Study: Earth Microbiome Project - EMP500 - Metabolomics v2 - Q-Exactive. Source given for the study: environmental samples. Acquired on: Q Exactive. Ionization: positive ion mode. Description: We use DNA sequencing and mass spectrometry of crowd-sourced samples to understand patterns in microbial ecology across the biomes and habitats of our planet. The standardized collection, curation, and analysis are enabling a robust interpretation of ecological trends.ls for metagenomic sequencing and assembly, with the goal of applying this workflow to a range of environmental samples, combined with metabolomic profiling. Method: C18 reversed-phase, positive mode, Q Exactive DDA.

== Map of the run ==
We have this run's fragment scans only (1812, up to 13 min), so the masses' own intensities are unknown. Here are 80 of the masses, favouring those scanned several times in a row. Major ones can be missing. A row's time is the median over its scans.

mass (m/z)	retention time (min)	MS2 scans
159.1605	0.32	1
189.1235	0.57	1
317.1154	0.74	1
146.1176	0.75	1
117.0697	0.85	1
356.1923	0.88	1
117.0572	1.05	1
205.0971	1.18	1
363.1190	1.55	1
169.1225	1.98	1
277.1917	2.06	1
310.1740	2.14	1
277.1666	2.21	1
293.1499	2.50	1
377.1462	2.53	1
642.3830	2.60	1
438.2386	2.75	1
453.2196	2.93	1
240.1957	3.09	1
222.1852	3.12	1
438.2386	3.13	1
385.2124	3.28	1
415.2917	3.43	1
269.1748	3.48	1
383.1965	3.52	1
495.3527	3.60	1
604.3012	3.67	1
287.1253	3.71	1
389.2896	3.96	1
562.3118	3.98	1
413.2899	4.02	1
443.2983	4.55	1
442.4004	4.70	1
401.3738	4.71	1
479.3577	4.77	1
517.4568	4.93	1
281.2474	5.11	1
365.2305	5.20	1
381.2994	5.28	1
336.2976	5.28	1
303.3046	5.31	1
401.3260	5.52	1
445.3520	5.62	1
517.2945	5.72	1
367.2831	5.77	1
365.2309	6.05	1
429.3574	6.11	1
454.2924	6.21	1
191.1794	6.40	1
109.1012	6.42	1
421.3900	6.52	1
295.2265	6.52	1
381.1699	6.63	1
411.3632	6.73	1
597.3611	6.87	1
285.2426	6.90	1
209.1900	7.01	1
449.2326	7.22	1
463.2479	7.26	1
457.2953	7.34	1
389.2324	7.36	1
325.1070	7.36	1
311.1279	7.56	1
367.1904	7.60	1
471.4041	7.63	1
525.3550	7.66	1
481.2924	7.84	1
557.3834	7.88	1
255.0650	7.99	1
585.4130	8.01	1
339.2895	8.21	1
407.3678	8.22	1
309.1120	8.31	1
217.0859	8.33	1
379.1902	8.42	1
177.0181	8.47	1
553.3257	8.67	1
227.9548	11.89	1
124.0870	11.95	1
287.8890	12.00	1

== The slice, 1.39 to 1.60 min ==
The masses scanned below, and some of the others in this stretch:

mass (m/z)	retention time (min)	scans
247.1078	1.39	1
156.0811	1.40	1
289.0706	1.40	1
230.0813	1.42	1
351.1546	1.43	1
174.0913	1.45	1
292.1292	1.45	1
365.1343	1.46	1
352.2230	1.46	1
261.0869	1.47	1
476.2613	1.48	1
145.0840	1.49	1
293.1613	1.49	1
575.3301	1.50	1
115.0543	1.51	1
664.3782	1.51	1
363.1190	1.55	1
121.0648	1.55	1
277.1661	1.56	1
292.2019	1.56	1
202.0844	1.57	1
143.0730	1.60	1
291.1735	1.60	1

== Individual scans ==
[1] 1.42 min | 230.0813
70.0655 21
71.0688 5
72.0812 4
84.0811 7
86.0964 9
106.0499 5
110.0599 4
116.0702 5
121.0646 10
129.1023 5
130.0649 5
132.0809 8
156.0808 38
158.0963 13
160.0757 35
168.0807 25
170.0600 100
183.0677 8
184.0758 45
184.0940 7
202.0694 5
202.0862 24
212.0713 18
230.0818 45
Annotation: Level 4: C13H12NO3+.
Peak formulas, by exact mass:
110.0599 C6H8NO+
121.0646 C8H9O+
130.0649 C9H8N+
132.0809 C9H10N+ (C4H2O3 lost)
156.0808 C11H10N+ (C2H2O3 lost)
158.0963 C11H12N+ (C2O3 lost)
160.0757 C10H10NO+ (C3H2O2 lost)
168.0807 C12H10N+ (CH2O3 lost)
170.0600 C11H8NO+ (C2H4O2 lost)
184.0758 C12H10NO+ (CH2O2 lost)
202.0862 C12H12NO2+ (CO lost)
212.0713 C13H10NO2+ (H2O lost)
230.0818 C13H12NO3+ (precursor)

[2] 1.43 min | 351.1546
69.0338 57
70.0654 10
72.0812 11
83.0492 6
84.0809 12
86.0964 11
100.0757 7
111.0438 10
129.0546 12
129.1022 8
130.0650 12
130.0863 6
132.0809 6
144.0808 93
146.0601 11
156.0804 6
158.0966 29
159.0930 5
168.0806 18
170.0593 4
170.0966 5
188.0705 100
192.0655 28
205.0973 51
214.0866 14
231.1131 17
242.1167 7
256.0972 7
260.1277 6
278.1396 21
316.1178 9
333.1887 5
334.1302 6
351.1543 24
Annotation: Ion C17H23N2O6+; neutral C17H22N2O6, RDBE 8; structure open.
Peak formulas, by exact mass:
69.0338 C4H5O+
70.0654 C4H8N+
72.0812 C4H10N+
83.0492 C5H7O+
84.0809 C5H10N+
86.0964 C5H12N+
100.0757 C5H10NO+
111.0438 C6H7O2+
129.0546 C6H9O3+
129.1022 C6H13N2O+
130.0650 C9H8N+
130.0863 C6H12NO2+
132.0809 C9H10N+
144.0808 C10H10N+
146.0601 C9H8NO+
156.0804 C11H10N+
158.0966 C11H12N+
168.0806 C12H10N+
170.0593 C11H8NO+
170.0966 C12H12N+
188.0705 C11H10NO2+
192.0655 C10H10NO3+
205.0973 C11H13N2O2+
214.0866 C13H12NO2+
231.1131 C13H15N2O2+
242.1167 C15H16NO2+
256.0972 C15H14NO3+
260.1277 C15H18NO3+ (C2H5NO3 lost)
278.1396 C15H20NO4+ (C2H3NO2 lost)
316.1178 C17H18NO5+ (H2O + NH3 lost)
351.1543 C17H23N2O6+ (precursor)

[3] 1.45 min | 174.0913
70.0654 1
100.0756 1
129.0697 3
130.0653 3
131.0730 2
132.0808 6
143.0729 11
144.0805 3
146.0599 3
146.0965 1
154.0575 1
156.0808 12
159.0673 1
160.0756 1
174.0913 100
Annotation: Ion formula C11H12NO+; adduct and structure open. Estimated probability 0.99.
Peak formulas, by exact mass:
70.0654 C4H8N+
129.0697 C10H9+ (CH3NO lost)
130.0653 C9H8N+ (C2H4O lost)
131.0730 C9H9N+•
132.0808 C9H10N+ (C2H2O lost)
143.0729 C10H9N+•
144.0805 C10H10N+ (CH2O lost)
146.0599 C9H8NO+ (C2H4 lost)
146.0965 C10H12N+ (CO lost)
156.0808 C11H10N+ (H2O lost)
160.0756 C10H10NO+ (CH2 lost)
174.0913 C11H12NO+ (precursor)

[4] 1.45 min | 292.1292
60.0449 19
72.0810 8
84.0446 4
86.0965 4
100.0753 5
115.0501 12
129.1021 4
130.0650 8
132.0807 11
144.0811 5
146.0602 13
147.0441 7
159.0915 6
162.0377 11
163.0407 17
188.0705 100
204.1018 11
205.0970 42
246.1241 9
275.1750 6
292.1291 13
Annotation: [M+H]+ of C14H17N3O4; probably NC(CO)C(=O)NC(Cc1c[nH]c2ccccc12)C(=O)O or a near isomer. Estimated probability 0.72. Likely class: Carboxylic acids and derivatives.
Peak formulas, by exact mass:
60.0449 C2H6NO+
72.0810 C4H10N+
84.0446 C4H6NO+
86.0965 C5H12N+
100.0753 C5H10NO+
115.0501 C4H7N2O2+
129.1021 C6H13N2O+
130.0650 C9H8N+
132.0807 C9H10N+
144.0811 C10H10N+
146.0602 C9H8NO+
147.0441 C9H7O2+
159.0915 C10H11N2+
188.0705 C11H10NO2+
204.1018 C12H14NO2+ (C2H4N2O2 lost)
205.0970 C11H13N2O2+ (C3H5NO2 lost)
246.1241 C13H16N3O2+ (CH2O2 lost)
292.1291 C14H18N3O4+ (precursor)

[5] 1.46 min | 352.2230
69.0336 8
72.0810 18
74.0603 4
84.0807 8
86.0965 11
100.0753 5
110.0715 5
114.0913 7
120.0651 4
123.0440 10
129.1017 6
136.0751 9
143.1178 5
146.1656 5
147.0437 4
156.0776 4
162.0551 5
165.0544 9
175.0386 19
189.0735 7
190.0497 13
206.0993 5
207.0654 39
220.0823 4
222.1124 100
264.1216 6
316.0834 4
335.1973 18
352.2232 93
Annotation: C18H30N3O4+; most likely C18H29N3O4 as [M+H]+. No structure assigned. Estimated probability 0.93.
Peak formulas, by exact mass:
69.0336 C4H5O+
72.0810 C4H10N+
74.0603 C3H8NO+
84.0807 C5H10N+
86.0965 C5H12N+
100.0753 C5H10NO+
110.0715 C5H8N3+
114.0913 C6H12NO+
120.0651 C4H10NO3+
123.0440 C7H7O2+
129.1017 C6H13N2O+
136.0751 C8H10NO+
143.1178 C7H15N2O+
146.1656 C7H20N3+
147.0437 C9H7O2+
156.0776 C6H10N3O2+
162.0551 C9H8NO2+
165.0544 C9H9O3+
175.0386 C10H7O3+
190.0497 C10H8NO3+
207.0654 C11H11O4+
222.1124 C12H16NO3+
335.1973 C18H27N2O4+ (NH3 lost)
352.2232 C18H30N3O4+ (precursor)
Ranked candidates for C18H29N3O4 [M+H]+:
COc1cc(C=CC(=O)NCCCCNCCCN)cc(OC)c1O (0.08)
COc1cc(C=CC(=O)NCCCNCCCCN)cc(OC)c1O (in silico) (0.05)
CC(=O)NCCCCNCCCNC(=O)CCc1ccc(O)c(O)c1 (in silico) (0.04)
something else (0.83)

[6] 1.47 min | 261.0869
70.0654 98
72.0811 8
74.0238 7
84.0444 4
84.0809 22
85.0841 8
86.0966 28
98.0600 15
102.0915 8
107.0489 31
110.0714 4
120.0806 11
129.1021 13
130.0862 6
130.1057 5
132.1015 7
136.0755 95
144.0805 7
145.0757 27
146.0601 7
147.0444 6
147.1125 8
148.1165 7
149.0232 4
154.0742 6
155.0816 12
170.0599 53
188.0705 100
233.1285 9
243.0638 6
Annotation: Tentative composition C13H13N2O4+. The call may need more than this one scan. Estimated probability 0.80.
Peak formulas, by exact mass:
70.0654 C4H8N+
74.0238 C2H4NO2+
84.0444 C4H6NO+
98.0600 C5H8NO+
107.0489 C7H7O+
120.0806 C8H10N+
136.0755 C8H10NO+
144.0805 C10H10N+
145.0757 C9H9N2+
146.0601 C9H8NO+
147.0444 C9H7O2+
149.0232 C8H5O3+
170.0599 C11H8NO+ (C2H5NO3 lost)
188.0705 C11H10NO2+ (C2H3NO2 lost)
Ranked candidates for C13H12N2O4 [M+H]+:
3-[(2-oxo-1H-quinoline-4-carbonyl)amino]propanoic acid, O=C(O)CCNC(=O)c1cc(=O)[nH]c2ccccc12 (0.51)
something else (0.49)

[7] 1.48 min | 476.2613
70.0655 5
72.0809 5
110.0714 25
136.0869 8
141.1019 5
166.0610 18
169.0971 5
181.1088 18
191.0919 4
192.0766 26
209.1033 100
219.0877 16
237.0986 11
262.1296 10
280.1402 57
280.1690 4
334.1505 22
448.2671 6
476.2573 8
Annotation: C22H34N7O5+; most likely C22H33N7O5 as [M+H]+. No structure assigned. Estimated probability 0.86. Likely class: Carboxylic acids and derivatives.
Peak formulas, by exact mass:
70.0655 C4H8N+
72.0809 C4H10N+
110.0714 C5H8N3+
136.0869 C7H10N3+
141.1019 C7H13N2O+
166.0610 C7H8N3O2+
169.0971 C8H13N2O2+
181.1088 C8H13N4O+
192.0766 C9H10N3O2+
209.1033 C9H13N4O2+
219.0877 C10H11N4O2+
237.0986 C10H13N4O3+
262.1296 C12H16N5O2+
280.1402 C12H18N5O3+
334.1505 C15H20N5O4+
448.2671 C21H34N7O4+ (CO lost)
476.2573 C22H34N7O5+ (precursor)
Ranked candidates for C22H33N7O5 [M+H]+:
CC1NC(=O)C(Cc2cnc[nH]2)NC(=O)CN(C)C(=O)C(C(C)C)NC(=O)C2CCCN2C1=O (in silico) (0.07)
CC1NC(=O)C(C(C)C)NC(=O)C2CCCN2C(=O)C(C)NC(=O)C(Cc2cnc[nH]2)NC1=O (in silico) (0.04)
something else (0.89)

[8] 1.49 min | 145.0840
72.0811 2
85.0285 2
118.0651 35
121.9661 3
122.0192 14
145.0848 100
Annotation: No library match. No formula scored well. Fragments with one fitting formula: 72.0811 C4H10N+.

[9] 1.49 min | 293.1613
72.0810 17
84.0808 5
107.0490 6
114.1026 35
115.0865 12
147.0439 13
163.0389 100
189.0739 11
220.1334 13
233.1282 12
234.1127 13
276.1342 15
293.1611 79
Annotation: C14H21N4O3+; most likely C14H20N4O3 as [M+H]+. No structure assigned. Estimated probability 0.92. Likely class: Cinnamic acids and derivatives.
Peak formulas, by exact mass:
72.0810 C4H10N+
84.0808 C5H10N+
107.0490 C7H7O+
114.1026 C5H12N3+
115.0865 C5H11N2O+
147.0439 C9H7O2+
163.0389 C9H7O3+
220.1334 C13H18NO2+ (CH3N3O lost)
233.1282 C13H17N2O2+ (CH4N2O lost)
234.1127 C13H16NO3+ (CH5N3 lost)
276.1342 C14H18N3O3+ (NH3 lost)
293.1611 C14H21N4O3+ (precursor)
Ranked candidates for C14H20N4O3 [M+H]+:
Caffeoylagmatine, NC(N)=NCCCCNC(=O)C=Cc1ccc(O)c(O)c1 (0.53)
NCCCCN=C(N)NC(=O)C=Cc1ccc(O)c(O)c1 (0.04)
something else (0.43)

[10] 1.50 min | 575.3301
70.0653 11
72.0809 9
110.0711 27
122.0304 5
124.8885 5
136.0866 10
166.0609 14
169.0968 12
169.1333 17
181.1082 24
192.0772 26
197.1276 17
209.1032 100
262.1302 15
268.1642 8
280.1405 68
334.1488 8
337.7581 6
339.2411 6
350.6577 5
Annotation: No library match. No formula scored well. Fragments with one fitting formula: 169.1333 C9H17N2O+, 169.0968 C8H13N2O2+, 136.0866 C7H10N3+, 110.0711 C5H8N3+, 72.0809 C4H10N+, 70.0653 C4H8N+.

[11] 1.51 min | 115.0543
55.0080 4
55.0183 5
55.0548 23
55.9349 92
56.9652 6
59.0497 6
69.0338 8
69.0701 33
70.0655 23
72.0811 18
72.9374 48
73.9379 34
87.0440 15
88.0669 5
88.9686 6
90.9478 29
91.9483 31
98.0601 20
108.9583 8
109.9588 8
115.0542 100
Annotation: Likely inorganic or metal-containing ion. A better scan would help confirm this. Estimated probability 0.78.

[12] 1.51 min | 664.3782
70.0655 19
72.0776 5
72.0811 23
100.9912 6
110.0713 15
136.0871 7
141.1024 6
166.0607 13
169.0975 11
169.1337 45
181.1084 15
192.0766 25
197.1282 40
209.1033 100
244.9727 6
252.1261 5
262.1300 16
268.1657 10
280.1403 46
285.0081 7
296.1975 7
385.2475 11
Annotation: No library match. No formula scored well. Fragments with one fitting formula: 169.1337 C9H17N2O+, 169.0975 C8H13N2O2+, 166.0607 C7H8N3O2+, 141.1024 C7H13N2O+, 136.0871 C7H10N3+, 110.0713 C5H8N3+, 72.0811 C4H10N+, 70.0655 C4H8N+.

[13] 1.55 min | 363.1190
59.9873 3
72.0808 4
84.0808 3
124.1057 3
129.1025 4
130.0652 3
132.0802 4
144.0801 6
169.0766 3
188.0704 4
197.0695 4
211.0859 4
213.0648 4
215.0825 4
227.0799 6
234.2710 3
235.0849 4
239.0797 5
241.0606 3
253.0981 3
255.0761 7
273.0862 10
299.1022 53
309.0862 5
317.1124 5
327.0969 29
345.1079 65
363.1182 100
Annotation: C17H19N2O7+; most likely C17H18N2O7 as [M+H]+. No structure assigned. Estimated probability 0.82.
Peak formulas, by exact mass:
72.0808 C4H10N+
84.0808 C5H10N+
129.1025 C6H13N2O+
130.0652 C9H8N+
132.0802 C9H10N+
144.0801 C10H10N+
169.0766 C11H9N2+
188.0704 C11H10NO2+
211.0859 C13H11N2O+
215.0825 C12H11N2O2+
241.0606 C13H9N2O3+
253.0981 C15H13N2O2+
255.0761 C14H11N2O3+
273.0862 C14H13N2O4+ (C3H6O3 lost)
299.1022 C16H15N2O4+ (CH2O2 + H2O lost)
309.0862 C17H13N2O4+ (3 H2O lost)
317.1124 C16H17N2O5+ (CH2O2 lost)
327.0969 C17H15N2O5+ (2 H2O lost)
345.1079 C17H17N2O6+ (H2O lost)
363.1182 C17H19N2O7+ (precursor)

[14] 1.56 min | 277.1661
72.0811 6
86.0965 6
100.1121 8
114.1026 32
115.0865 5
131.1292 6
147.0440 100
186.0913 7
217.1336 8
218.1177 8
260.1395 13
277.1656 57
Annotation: Tentative: Coumaroyl agmatine (C14H20N4O2, [M+H]+), NC(N)=NCCCCNC(=O)C=Cc1ccc(O)cc1, or a close isomer. Class: Cinnamic acids and derivatives.
Peak formulas, by exact mass:
72.0811 C4H10N+
114.1026 C5H12N3+
115.0865 C5H11N2O+
131.1292 C5H15N4+
147.0440 C9H7O2+
217.1336 C13H17N2O+ (CH4N2O lost)
218.1177 C13H16NO2+ (CH5N3 lost)
260.1395 C14H18N3O2+ (NH3 lost)
277.1656 C14H21N4O2+ (precursor)

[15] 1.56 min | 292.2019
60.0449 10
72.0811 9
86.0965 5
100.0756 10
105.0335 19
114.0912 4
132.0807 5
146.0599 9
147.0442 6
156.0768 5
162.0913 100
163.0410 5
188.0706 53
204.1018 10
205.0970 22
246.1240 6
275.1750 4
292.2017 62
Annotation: Tentative composition C16H26N3O2+. Estimated probability 0.74.
Peak formulas, by exact mass:
60.0449 C2H6NO+
72.0811 C4H10N+
86.0965 C5H12N+
100.0756 C5H10NO+
105.0335 C7H5O+
114.0912 C6H12NO+
132.0807 C9H10N+
146.0599 C9H8NO+
147.0442 C9H7O2+
156.0768 C6H10N3O2+
162.0913 C10H12NO+
204.1018 C12H14NO2+ (C4H12N2 lost)
205.0970 C11H13N2O2+ (C5H13N lost)
275.1750 C16H23N2O2+ (NH3 lost)
292.2017 C16H26N3O2+ (precursor)
Ranked candidates for C16H25N3O2 [M+H]+:
CC(=O)NCCCCNCCCNC(=O)c1ccccc1 (in silico) (0.13)
CC(=O)NCCCNCCCCNC(=O)c1ccccc1 (in silico) (0.05)
something else (0.82)

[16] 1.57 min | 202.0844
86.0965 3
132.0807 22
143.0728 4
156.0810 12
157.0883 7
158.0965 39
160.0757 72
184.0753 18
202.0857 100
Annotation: C12H12NO2+; most likely C12H11NO2 as [M+H]+. No structure assigned. Estimated probability 0.82.
Peak formulas, by exact mass:
132.0807 C9H10N+ (C3H2O2 lost)
156.0810 C11H10N+ (CH2O2 lost)
157.0883 C11H11N+•
158.0965 C11H12N+ (CO2 lost)
160.0757 C10H10NO+ (C2H2O lost)
184.0753 C12H10NO+ (H2O lost)
202.0857 C12H12NO2+ (precursor)

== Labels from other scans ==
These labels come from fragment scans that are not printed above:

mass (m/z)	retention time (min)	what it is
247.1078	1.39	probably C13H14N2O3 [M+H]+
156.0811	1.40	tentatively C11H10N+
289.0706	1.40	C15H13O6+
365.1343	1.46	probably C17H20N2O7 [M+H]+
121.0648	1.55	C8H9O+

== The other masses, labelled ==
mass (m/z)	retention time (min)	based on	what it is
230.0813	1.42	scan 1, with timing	probably [M+H-NH3]+ of the molecule that gives 247.1078 (C13H14N2O3)
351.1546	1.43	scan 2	C17H23N2O6+
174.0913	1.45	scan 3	C11H12NO+
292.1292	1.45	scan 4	likely NC(CO)C(=O)NC(Cc1c[nH]c2ccccc12)C(=O)O or an isomer, C14H17N3O4 [M+H]+
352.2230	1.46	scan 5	probably C18H29N3O4 [M+H]+
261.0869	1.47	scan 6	tentatively C13H13N2O4+
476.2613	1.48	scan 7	probably C22H33N7O5 [M+H]+
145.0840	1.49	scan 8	unknown
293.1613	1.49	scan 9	probably C14H20N4O3 [M+H]+
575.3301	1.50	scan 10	unknown
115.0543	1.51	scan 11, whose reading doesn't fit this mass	unknown
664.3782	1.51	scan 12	unknown
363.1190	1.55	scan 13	probably C17H18N2O7 [M+H]+
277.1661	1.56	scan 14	tentatively Coumaroyl agmatine or an isomer, C14H20N4O2 [M+H]+
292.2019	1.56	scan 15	tentatively C16H26N3O2+
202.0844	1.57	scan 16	probably C12H11NO2 [M+H]+
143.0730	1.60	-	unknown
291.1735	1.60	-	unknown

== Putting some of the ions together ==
- At 1.39 min, 2 masses probably come from one molecule, C13H14N2O3: 247.1078 [M+H]+ and 230.0813 [M+H-NH3]+.